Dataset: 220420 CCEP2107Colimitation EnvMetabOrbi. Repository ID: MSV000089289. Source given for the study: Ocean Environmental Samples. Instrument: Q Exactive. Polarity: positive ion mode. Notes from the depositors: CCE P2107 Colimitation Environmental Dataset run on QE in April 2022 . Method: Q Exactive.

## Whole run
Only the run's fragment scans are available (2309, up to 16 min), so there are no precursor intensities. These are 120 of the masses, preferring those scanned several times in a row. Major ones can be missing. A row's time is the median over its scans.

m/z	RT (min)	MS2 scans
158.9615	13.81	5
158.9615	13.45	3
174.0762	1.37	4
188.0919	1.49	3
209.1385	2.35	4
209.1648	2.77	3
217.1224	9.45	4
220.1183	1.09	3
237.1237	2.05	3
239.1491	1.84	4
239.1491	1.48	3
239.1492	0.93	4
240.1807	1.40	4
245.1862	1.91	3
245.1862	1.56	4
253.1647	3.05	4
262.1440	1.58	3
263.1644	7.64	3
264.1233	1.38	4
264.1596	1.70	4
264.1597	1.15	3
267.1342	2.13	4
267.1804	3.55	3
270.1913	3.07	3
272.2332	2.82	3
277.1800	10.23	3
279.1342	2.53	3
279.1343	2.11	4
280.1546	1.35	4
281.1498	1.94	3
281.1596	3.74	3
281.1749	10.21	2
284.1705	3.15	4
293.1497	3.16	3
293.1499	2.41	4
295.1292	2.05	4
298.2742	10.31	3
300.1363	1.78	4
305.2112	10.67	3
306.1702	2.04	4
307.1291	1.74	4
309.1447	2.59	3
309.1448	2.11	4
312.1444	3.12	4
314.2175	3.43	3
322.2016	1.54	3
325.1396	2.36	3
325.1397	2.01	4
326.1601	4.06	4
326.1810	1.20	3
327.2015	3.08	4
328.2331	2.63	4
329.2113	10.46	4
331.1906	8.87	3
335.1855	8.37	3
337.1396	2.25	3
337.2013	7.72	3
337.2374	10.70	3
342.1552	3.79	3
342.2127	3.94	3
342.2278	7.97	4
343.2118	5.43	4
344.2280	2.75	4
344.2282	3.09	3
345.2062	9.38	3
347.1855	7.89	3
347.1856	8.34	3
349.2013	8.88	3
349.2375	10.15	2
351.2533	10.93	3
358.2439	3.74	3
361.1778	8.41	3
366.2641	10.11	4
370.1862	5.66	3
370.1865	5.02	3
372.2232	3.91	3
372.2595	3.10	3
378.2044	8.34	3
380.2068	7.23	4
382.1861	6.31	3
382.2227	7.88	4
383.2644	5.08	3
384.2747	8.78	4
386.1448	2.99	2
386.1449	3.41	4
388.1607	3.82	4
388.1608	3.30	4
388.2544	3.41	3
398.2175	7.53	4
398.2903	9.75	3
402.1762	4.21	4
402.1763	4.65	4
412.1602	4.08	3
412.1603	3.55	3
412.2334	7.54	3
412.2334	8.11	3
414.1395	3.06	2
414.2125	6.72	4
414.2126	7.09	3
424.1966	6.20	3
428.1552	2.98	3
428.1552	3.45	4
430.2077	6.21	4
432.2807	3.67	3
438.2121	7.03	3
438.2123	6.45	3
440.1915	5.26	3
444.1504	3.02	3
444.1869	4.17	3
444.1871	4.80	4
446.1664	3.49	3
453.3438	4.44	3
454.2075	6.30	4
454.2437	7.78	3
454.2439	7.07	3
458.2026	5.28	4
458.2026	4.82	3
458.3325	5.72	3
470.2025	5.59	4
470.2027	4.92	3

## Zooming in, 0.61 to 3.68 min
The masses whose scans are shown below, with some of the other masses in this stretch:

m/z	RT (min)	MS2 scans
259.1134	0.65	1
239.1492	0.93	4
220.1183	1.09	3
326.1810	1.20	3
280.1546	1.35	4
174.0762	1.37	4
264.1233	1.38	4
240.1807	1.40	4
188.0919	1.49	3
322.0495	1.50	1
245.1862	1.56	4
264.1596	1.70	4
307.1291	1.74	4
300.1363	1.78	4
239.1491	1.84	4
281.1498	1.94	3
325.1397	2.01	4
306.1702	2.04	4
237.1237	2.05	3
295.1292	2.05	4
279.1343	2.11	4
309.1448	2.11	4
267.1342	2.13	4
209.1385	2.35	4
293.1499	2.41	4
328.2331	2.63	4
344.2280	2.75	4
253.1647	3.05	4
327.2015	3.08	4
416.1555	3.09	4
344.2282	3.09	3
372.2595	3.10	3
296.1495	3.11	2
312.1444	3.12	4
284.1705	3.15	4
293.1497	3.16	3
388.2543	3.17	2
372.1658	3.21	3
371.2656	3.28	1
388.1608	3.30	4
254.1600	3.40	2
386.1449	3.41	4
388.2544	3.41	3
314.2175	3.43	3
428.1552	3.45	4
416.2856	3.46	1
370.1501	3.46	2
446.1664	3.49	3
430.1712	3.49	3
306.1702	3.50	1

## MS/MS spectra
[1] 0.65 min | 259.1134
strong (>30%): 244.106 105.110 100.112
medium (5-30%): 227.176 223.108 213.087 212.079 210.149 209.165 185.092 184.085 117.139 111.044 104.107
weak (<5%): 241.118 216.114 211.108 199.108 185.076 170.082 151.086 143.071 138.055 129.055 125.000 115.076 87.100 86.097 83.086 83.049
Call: Tentative composition C8H21NO6P+. The selected precursor is its M+1 isotope peak.

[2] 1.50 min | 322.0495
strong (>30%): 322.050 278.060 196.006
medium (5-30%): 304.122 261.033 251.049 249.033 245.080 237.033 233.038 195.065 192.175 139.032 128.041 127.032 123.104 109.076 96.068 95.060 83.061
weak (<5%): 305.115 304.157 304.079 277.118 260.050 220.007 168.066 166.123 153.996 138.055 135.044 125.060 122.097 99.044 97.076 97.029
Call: Neutral losses: CO2 to 278.060. Candidate ion formulas, none certain: C13H12N3O5S+, score 0.84. Top candidate: [M+H]+ of C13H11N3O5S. If C13H12N3O5S+: peaks explained: 278.060 C12H12N3O3S+, 261.033 C12H9N2O3S+, 251.049 C11H11N2O3S+, 249.033 C11H9N2O3S+, 237.033 C10H9N2O3S+, 233.038 C11H9N2O2S+, 220.007 C10H6NO3S+, 196.006 C8H6NO3S+, 195.065 C10H11O4+, 153.996 C6H4NO2S+, 139.032 C6H7N2S+, 138.055 C7H8NO2+, 135.044 C8H7O2+, 127.032 C5H7N2S+, 125.060 C7H9O2+, 99.044 C5H7O2+, 97.029 C5H5O2+, 95.060 C5H7N2+, 83.061 C4H7N2+. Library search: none.

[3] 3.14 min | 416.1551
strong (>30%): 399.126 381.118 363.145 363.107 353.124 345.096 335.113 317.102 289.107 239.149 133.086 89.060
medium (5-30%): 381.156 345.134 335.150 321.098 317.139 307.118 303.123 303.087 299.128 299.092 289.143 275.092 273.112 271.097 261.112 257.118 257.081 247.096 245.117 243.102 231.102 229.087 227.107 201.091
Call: Ion C18H26NO10+, likely [M+NH4]+ of C18H22O10; structure open.
Peak assignments: 89.060 C4H9O2+; 133.086 C6H13O3+; 201.091 C13H13O2+; 227.107 C15H15O2+; 231.102 C14H15O3+; 243.102 C15H15O3+; 245.117 C15H17O3+; 247.096 C14H15O4+; 257.081 C15H13O4+; 257.118 C16H17O3+; 261.112 C15H17O4+; 271.097 C16H15O4+; 273.112 C16H17O4+; 275.092 C15H15O5+; 289.107 C16H17O5+; 289.143 C17H21O4+; 299.092 C17H15O5+; 303.087 C16H15O6+; 303.123 C17H19O5+; 307.118 C16H19O6+; 317.102 C17H17O6+; 321.098 C16H17O7+; 335.113 C17H19O7+; 345.096 C18H17O7+; 353.124 C17H21O8+ (loss of CH5NO2); 363.107 C18H19O8+ (loss of 2 H2O + NH3); 381.118 C18H21O9+ (loss of H2O + NH3)

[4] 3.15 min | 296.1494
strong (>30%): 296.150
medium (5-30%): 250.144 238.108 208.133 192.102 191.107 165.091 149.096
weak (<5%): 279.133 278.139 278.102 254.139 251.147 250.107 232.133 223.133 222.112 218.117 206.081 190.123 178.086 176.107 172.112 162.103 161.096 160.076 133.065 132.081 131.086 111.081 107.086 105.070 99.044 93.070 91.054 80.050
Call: Ion C15H22NO5+, likely [M+H]+ of C15H21NO5; structure open.
Peak assignments: 80.050 C5H6N+; 91.054 C7H7+; 93.070 C7H9+; 99.044 C5H7O2+; 105.070 C8H9+; 107.086 C8H11+; 111.081 C7H11O+; 131.086 C10H11+; 132.081 C9H10N+; 133.065 C9H9O+; 149.096 C10H13O+; 160.076 C10H10NO+; 161.096 C11H13O+; 165.091 C10H13O2+; 172.112 C12H14N+; 176.107 C11H14NO+; 178.086 C10H12NO2+; 190.123 C12H16NO+; 191.107 C12H15O2+; 192.102 C11H14NO2+; 206.081 C11H12NO3+ (loss of C4H10O2); 208.133 C12H18NO2+ (loss of C3H4O3); 218.117 C13H16NO2+ (loss of C2H6O3); 222.112 C12H16NO3+ (loss of C3H6O2); 223.133 C13H19O3+ (loss of C2H3NO2); 232.133 C14H18NO2+ (loss of CH2O2 + H2O); 238.108 C12H16NO4+ (loss of C3H6O); 250.107 C13H16NO4+ (loss of C2H6O); 250.144 C14H20NO3+ (loss of CH2O2); 254.139 C13H20NO4+ (loss of C2H2O); 278.139 C15H20NO4+ (loss of H2O); 296.150 C15H22NO5+ precursor

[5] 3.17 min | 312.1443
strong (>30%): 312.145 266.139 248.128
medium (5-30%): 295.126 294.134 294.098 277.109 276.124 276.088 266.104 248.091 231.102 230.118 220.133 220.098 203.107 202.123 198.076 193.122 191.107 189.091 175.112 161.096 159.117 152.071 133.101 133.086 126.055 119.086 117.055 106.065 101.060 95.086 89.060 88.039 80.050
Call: Ion C15H22NO6+, likely [M+H]+ of C15H21NO6; structure open.
Peak assignments: 80.050 C5H6N+; 88.039 C3H6NO2+; 89.060 C4H9O2+; 95.086 C7H11+; 101.060 C5H9O2+; 106.065 C7H8N+; 117.055 C5H9O3+; 119.086 C9H11+; 126.055 C6H8NO2+; 133.086 C6H13O3+; 133.101 C10H13+; 152.071 C8H10NO2+; 159.117 C12H15+; 161.096 C11H13O+; 175.112 C12H15O+; 189.091 C12H13O2+; 191.107 C12H15O2+; 193.122 C12H17O2+; 198.076 C9H12NO4+; 202.123 C13H16NO+; 203.107 C13H15O2+; 220.098 C12H14NO3+ (loss of C3H8O3); 220.133 C13H18NO2+ (loss of C2H4O4); 230.118 C14H16NO2+; 231.102 C14H15O3+; 248.091 C13H14NO4+; 248.128 C14H18NO3+ (loss of CH2O2 + H2O); 266.139 C14H20NO4+ (loss of CH2O2); 276.124 C15H18NO4+ (loss of 2 H2O); 294.134 C15H20NO5+ (loss of H2O); 312.145 C15H22NO6+ precursor
Candidates for C15H21NO6 [M+H]+, with the chance of each: Domoic acid, CC(=CC=CC(C)C(=O)O)C1CNC(C(=O)O)C1CC(=O)O (0.11); other (0.89)

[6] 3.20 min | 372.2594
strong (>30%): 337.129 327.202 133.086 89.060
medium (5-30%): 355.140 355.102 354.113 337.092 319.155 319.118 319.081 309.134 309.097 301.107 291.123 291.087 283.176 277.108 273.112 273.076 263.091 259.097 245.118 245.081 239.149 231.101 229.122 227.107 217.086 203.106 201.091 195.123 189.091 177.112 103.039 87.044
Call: Ion C16H38NO8+, likely [M+NH4]+ of C16H34O8; structure open. Likely class: Organooxygen compounds.
Peak assignments: 87.044 C4H7O2+; 89.060 C4H9O2+; 103.039 C4H7O3+; 133.086 C6H13O3+; 177.112 C8H17O4+; 189.091 C12H13O2+; 195.123 C8H19O5+; 203.106 C13H15O2+; 239.149 C10H23O6+; 283.176 C12H27O7+ (loss of C4H11NO); 327.202 C14H31O8+ (loss of C2H7N)
Candidates for C16H34O8 [M+NH4]+, with the chance of each: CCOCCOCCOCCOCCOCCOCCOCCO (0.20); other (0.80)

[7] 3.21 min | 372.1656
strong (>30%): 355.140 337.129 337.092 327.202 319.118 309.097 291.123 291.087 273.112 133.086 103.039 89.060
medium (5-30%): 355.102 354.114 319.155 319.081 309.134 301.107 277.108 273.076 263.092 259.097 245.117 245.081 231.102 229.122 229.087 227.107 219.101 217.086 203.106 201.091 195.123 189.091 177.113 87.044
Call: Ion C17H26NO8+, likely [M+NH4]+ of C17H22O8; structure open.
Peak assignments: 87.044 C4H7O2+; 89.060 C4H9O2+; 103.039 C4H7O3+; 133.086 C6H13O3+; 177.113 C8H17O4+; 189.091 C12H13O2+; 195.123 C8H19O5+; 201.091 C13H13O2+; 203.106 C13H15O2+; 219.101 C13H15O3+; 227.107 C15H15O2+; 229.087 C14H13O3+; 229.122 C15H17O2+; 231.102 C14H15O3+; 245.081 C14H13O4+; 245.117 C15H17O3+; 259.097 C15H15O4+; 263.092 C14H15O5+; 273.076 C15H13O5+; 273.112 C16H17O4+; 277.108 C15H17O5+; 291.087 C15H15O6+; 291.123 C16H19O5+; 301.107 C17H17O5+; 309.097 C15H17O7+; 309.134 C16H21O6+ (loss of CH5NO2); 319.118 C17H19O6+ (loss of 2 H2O + NH3); 337.129 C17H21O7+ (loss of H2O + NH3)

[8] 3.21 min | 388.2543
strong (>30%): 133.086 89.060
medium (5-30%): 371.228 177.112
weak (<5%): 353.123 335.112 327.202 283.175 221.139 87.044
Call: [M+NH4]+ of C16H34O9: Octaethylene glycol, OCCOCCOCCOCCOCCOCCOCCOCCO. Likely class: Organooxygen compounds.
Peak assignments: 89.060 C4H9O2+; 133.086 C6H13O3+; 177.112 C8H17O4+; 371.228 C16H35O9+ (loss of NH3)
Candidates for C16H34O9 [M+NH4]+, with the chance of each: Octaethylene glycol, OCCOCCOCCOCCOCCOCCOCCOCCO (0.91); other (0.09)

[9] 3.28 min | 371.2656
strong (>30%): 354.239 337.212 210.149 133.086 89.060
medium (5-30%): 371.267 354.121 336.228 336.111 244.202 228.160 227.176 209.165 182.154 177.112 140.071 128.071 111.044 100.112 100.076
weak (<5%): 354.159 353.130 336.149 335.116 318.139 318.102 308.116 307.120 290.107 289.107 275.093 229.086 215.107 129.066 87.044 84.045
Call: Ion C18H35N4O4+, likely [M+H]+ of C18H34N4O4; structure open.
Peak assignments: 87.044 C4H7O2+; 100.076 C5H10NO+; 100.112 C6H14N+; 111.044 C6H7O2+; 128.071 C6H10NO2+; 140.071 C7H10NO2+; 182.154 C11H20NO+; 209.165 C12H21N2O+; 210.149 C12H20NO2+; 227.176 C12H23N2O2+; 228.160 C12H22NO3+; 244.202 C12H26N3O2+; 336.228 C18H30N3O3+ (loss of H2O + NH3); 354.239 C18H32N3O4+ (loss of NH3); 371.267 C18H35N4O4+ precursor
Candidates for C18H34N4O4 [M+H]+, with the chance of each: N'-[6-[(6-amino-6-oxohexanoyl)amino]hexyl]hexanediamide, NC(=O)CCCCC(=O)NCCCCCCNC(=O)CCCCC(N)=O (0.49); other (0.51)

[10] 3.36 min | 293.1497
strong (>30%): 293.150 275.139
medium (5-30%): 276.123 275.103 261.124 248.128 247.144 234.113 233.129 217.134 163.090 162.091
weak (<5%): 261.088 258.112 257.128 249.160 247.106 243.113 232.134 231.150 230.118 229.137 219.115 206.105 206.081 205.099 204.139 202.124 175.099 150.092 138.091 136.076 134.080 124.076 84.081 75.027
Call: The ion is C15H21N2O4+.
Peak assignments: 84.081 C5H10N+; 124.076 C7H10NO+; 136.076 C8H10NO+; 138.091 C8H12NO+; 150.092 C9H12NO+; 162.091 C10H12NO+; 204.139 C13H18NO+ (loss of C2H3NO3); 206.081 C11H12NO3+ (loss of C4H9NO); 217.134 C13H17N2O+ (loss of C2H4O3); 230.118 C14H16NO2+ (loss of CH5NO2); 231.150 C14H19N2O+ (loss of CH2O3); 232.134 C14H18NO2+ (loss of CH3NO2); 233.129 C13H17N2O2+ (loss of C2H4O2); 234.113 C13H16NO3+ (loss of C2H5NO); 243.113 C14H15N2O2+; 247.144 C14H19N2O2+ (loss of CH2O2); 248.128 C14H18NO3+ (loss of CH3NO); 249.160 C14H21N2O2+ (loss of CO2); 257.128 C15H17N2O2+ (loss of 2 H2O); 261.124 C14H17N2O3+ (loss of CH4O); 275.139 C15H19N2O3+ (loss of H2O); 276.123 C15H18NO4+ (loss of NH3); 293.150 C15H21N2O4+ precursor

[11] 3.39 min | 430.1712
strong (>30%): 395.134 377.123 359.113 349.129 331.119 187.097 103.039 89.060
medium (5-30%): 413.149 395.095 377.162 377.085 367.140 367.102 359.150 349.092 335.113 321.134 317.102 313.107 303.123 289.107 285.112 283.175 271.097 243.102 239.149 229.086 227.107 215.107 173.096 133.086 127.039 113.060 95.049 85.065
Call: Ion C19H28NO10+, likely [M+NH4]+ of C19H24O10; structure open.
Peak assignments: 85.065 C5H9O+; 89.060 C4H9O2+; 95.049 C6H7O+; 103.039 C4H7O3+; 113.060 C6H9O2+; 127.039 C6H7O3+; 133.086 C6H13O3+; 173.096 C12H13O+; 187.097 C9H15O4+; 215.107 C14H15O2+; 227.107 C15H15O2+; 229.086 C14H13O3+; 239.149 C10H23O6+; 271.097 C16H15O4+; 285.112 C17H17O4+; 289.107 C16H17O5+; 303.123 C17H19O5+; 313.107 C18H17O5+; 317.102 C17H17O6+; 321.134 C17H21O6+; 331.119 C18H19O6+; 335.113 C17H19O7+; 349.092 C17H17O8+; 349.129 C18H21O7+; 359.113 C19H19O7+; 367.102 C17H19O9+; 367.140 C18H23O8+ (loss of CH5NO2); 377.123 C19H21O8+ (loss of 2 H2O + NH3); 395.134 C19H23O9+ (loss of H2O + NH3)

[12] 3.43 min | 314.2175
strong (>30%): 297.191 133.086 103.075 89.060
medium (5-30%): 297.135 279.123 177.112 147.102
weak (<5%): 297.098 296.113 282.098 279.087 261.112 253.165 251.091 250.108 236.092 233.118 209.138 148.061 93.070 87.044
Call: Ion C13H32NO7+, likely [M+NH4]+ of C13H28O7; structure open.
Peak assignments: 89.060 C4H9O2+; 103.075 C5H11O2+; 133.086 C6H13O3+; 147.102 C7H15O3+; 297.191 C13H29O7+ (loss of NH3)
Candidates for C13H28O7 [M+NH4]+, with the chance of each: hexaethylene glycol monomethyl ether, COCCOCCOCCOCCOCCOCCO (0.46); other (0.54)

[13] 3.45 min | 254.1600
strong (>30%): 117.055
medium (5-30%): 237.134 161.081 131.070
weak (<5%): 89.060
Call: The ion is C10H24NO6+. Likely class: Carboxylic acids and derivatives.
Peak assignments: 117.055 C5H9O3+; 131.070 C6H11O3+; 161.081 C7H13O4+; 237.134 C10H21O6+ (loss of NH3)

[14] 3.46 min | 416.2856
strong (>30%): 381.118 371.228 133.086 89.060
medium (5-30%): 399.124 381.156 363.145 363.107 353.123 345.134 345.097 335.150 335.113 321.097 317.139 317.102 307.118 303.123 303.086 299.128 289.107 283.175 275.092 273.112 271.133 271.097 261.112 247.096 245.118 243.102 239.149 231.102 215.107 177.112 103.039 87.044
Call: Ion C18H42NO9+, likely [M+NH4]+ of C18H38O9; structure open. Likely class: Organooxygen compounds.
Peak assignments: 87.044 C4H7O2+; 89.060 C4H9O2+; 103.039 C4H7O3+; 133.086 C6H13O3+; 177.112 C8H17O4+; 215.107 C14H15O2+; 239.149 C10H23O6+; 283.175 C12H27O7+; 371.228 C16H35O9+ (loss of C2H7N)

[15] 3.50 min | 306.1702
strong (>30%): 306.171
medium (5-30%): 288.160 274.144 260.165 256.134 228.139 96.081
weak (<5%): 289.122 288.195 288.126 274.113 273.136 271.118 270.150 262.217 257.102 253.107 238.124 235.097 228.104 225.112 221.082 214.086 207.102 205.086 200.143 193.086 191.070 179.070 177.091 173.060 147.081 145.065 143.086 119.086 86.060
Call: Ion C17H24NO4+, likely [M+H]+ of C17H23NO4; structure open.
Peak assignments: 86.060 C4H8NO+; 96.081 C6H10N+; 119.086 C9H11+; 143.086 C11H11+; 145.065 C10H9O+; 147.081 C10H11O+; 173.060 C11H9O2+; 177.091 C11H13O2+; 179.070 C10H11O3+; 191.070 C11H11O3+; 193.086 C11H13O3+; 205.086 C12H13O3+; 207.102 C12H15O3+ (loss of C5H9NO); 221.082 C12H13O4+ (loss of C5H11N); 225.112 C12H17O4+ (loss of C5H7N); 228.139 C15H18NO+ (loss of C2H6O3); 235.097 C13H15O4+ (loss of C4H9N); 256.134 C16H18NO2+; 260.165 C16H22NO2+ (loss of CH2O2); 270.150 C17H20NO2+ (loss of 2 H2O); 274.144 C16H20NO3+ (loss of CH4O); 288.160 C17H22NO3+ (loss of H2O); 306.171 C17H24NO4+ precursor

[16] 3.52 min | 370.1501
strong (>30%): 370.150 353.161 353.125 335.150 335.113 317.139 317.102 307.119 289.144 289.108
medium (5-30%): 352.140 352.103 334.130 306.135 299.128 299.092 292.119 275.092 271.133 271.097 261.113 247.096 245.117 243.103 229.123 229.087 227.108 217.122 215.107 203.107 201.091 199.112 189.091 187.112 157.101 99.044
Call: The ion is C17H24NO8+.
Peak assignments: 99.044 C5H7O2+; 157.101 C12H13+; 187.112 C13H15O+; 189.091 C12H13O2+; 199.112 C14H15O+; 201.091 C13H13O2+; 203.107 C13H15O2+; 215.107 C14H15O2+; 217.122 C14H17O2+; 227.108 C15H15O2+; 229.087 C14H13O3+; 229.123 C15H17O2+; 245.117 C15H17O3+; 261.113 C15H17O4+; 271.097 C16H15O4+; 275.092 C15H15O5+; 289.108 C16H17O5+; 299.092 C17H15O5+; 306.135 C16H20NO5+ (loss of CH2O2 + H2O); 307.119 C16H19O6+ (loss of CH5NO2); 317.102 C17H17O6+ (loss of 2 H2O + NH3); 334.130 C17H20NO6+ (loss of 2 H2O); 335.113 C17H19O7+ (loss of H2O + NH3); 352.140 C17H22NO7+ (loss of H2O); 370.150 C17H24NO8+ precursor

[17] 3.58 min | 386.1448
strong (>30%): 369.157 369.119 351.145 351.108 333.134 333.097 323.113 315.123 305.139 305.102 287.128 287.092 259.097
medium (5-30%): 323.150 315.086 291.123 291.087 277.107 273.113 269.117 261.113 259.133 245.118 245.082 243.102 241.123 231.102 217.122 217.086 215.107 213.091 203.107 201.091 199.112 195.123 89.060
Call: Ion C17H24NO9+, likely [M+NH4]+ of C17H20O9; structure open.
Peak assignments: 89.060 C4H9O2+; 195.123 C8H19O5+; 199.112 C14H15O+; 201.091 C13H13O2+; 203.107 C13H15O2+; 213.091 C14H13O2+; 215.107 C14H15O2+; 217.086 C13H13O3+; 217.122 C14H17O2+; 231.102 C14H15O3+; 241.123 C16H17O2+; 243.102 C15H15O3+; 245.082 C14H13O4+; 245.118 C15H17O3+; 259.097 C15H15O4+; 259.133 C16H19O3+; 261.113 C15H17O4+; 273.113 C16H17O4+; 277.107 C15H17O5+; 287.092 C16H15O5+; 291.087 C15H15O6+; 291.123 C16H19O5+ (loss of CH5NO4); 305.102 C16H17O6+; 315.086 C17H15O6+; 323.113 C16H19O7+ (loss of CH5NO2); 333.097 C17H17O7+ (loss of 2 H2O + NH3); 351.108 C17H19O8+ (loss of H2O + NH3); 369.119 C17H21O9+ (loss of NH3)

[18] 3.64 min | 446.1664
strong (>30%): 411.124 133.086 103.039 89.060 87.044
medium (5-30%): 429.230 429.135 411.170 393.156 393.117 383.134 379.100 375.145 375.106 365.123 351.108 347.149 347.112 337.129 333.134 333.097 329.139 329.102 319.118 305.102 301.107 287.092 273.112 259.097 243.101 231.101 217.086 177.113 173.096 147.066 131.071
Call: Ion C19H28NO11+, likely [M+NH4]+ of C19H24O11; structure open.
Peak assignments: 87.044 C4H7O2+; 89.060 C4H9O2+; 103.039 C4H7O3+; 131.071 C6H11O3+; 133.086 C6H13O3+; 147.066 C6H11O4+; 173.096 C12H13O+; 177.113 C8H17O4+; 217.086 C13H13O3+; 231.101 C14H15O3+; 243.101 C15H15O3+; 273.112 C16H17O4+; 287.092 C16H15O5+; 301.107 C17H17O5+; 305.102 C16H17O6+; 319.118 C17H19O6+; 329.102 C18H17O6+; 333.097 C17H17O7+; 333.134 C18H21O6+; 337.129 C17H21O7+; 347.112 C18H19O7+; 351.108 C17H19O8+; 365.123 C18H21O8+; 383.134 C18H23O9+ (loss of CH5NO2); 393.117 C19H21O9+ (loss of 2 H2O + NH3)

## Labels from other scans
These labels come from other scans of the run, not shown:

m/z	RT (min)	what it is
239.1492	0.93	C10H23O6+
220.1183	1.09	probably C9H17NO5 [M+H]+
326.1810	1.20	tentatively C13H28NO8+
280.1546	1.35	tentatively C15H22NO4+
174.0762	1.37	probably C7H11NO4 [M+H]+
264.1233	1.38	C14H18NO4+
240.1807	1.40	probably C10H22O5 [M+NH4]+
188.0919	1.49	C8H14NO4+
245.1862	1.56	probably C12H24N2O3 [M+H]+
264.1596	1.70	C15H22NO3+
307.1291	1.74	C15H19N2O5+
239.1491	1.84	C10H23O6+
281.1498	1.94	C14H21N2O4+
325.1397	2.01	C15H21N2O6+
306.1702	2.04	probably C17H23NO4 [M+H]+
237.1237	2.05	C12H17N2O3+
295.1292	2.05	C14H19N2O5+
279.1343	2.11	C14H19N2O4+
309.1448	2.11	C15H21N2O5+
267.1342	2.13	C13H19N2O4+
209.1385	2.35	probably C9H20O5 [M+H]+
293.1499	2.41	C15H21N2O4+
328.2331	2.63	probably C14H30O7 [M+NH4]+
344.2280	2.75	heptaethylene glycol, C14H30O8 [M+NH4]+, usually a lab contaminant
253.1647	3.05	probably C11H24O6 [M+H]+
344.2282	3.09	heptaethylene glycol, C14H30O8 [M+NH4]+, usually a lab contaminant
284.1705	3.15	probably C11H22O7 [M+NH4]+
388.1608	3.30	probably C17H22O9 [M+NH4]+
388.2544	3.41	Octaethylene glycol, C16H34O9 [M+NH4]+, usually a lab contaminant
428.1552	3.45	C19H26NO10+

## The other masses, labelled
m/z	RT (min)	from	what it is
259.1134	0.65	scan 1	perhaps an isotope peak of C8H21NO6P+
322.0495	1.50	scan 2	unlabelled
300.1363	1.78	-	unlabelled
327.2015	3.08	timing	probably [M+H]+ of the molecule that gives 344.2282 (heptaethylene glycol), usually a lab contaminant
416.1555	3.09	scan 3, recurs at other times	probably C18H22O10 [M+NH4]+ (perhaps background, or a peak's tail)
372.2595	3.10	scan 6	probably C16H34O8 [M+NH4]+
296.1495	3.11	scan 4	probably C15H21NO5 [M+H]+
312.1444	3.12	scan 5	probably C15H21NO6 [M+H]+
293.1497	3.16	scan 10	C15H21N2O4+
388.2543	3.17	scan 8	Octaethylene glycol, C16H34O9 [M+NH4]+, usually a lab contaminant
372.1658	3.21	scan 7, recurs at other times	probably C17H22O8 [M+NH4]+ (perhaps background, or a peak's tail)
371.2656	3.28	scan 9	probably C18H34N4O4 [M+H]+
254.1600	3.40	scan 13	C10H24NO6+
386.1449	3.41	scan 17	probably C17H20O9 [M+NH4]+
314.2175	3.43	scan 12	probably C13H28O7 [M+NH4]+, in a PEG-type series, so probably a contaminant
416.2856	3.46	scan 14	probably C18H38O9 [M+NH4]+
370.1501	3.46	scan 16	C17H24NO8+
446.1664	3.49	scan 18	probably C19H24O11 [M+NH4]+
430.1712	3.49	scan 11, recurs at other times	probably C19H24O10 [M+NH4]+ (perhaps background, or a peak's tail)
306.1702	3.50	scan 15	probably C17H23NO4 [M+H]+

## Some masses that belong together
- At 3.09 min, 2 masses probably come from one molecule, heptaethylene glycol (C14H30O8), usually a lab contaminant: 344.2282 [M+NH4]+ and 327.2015 [M+H]+.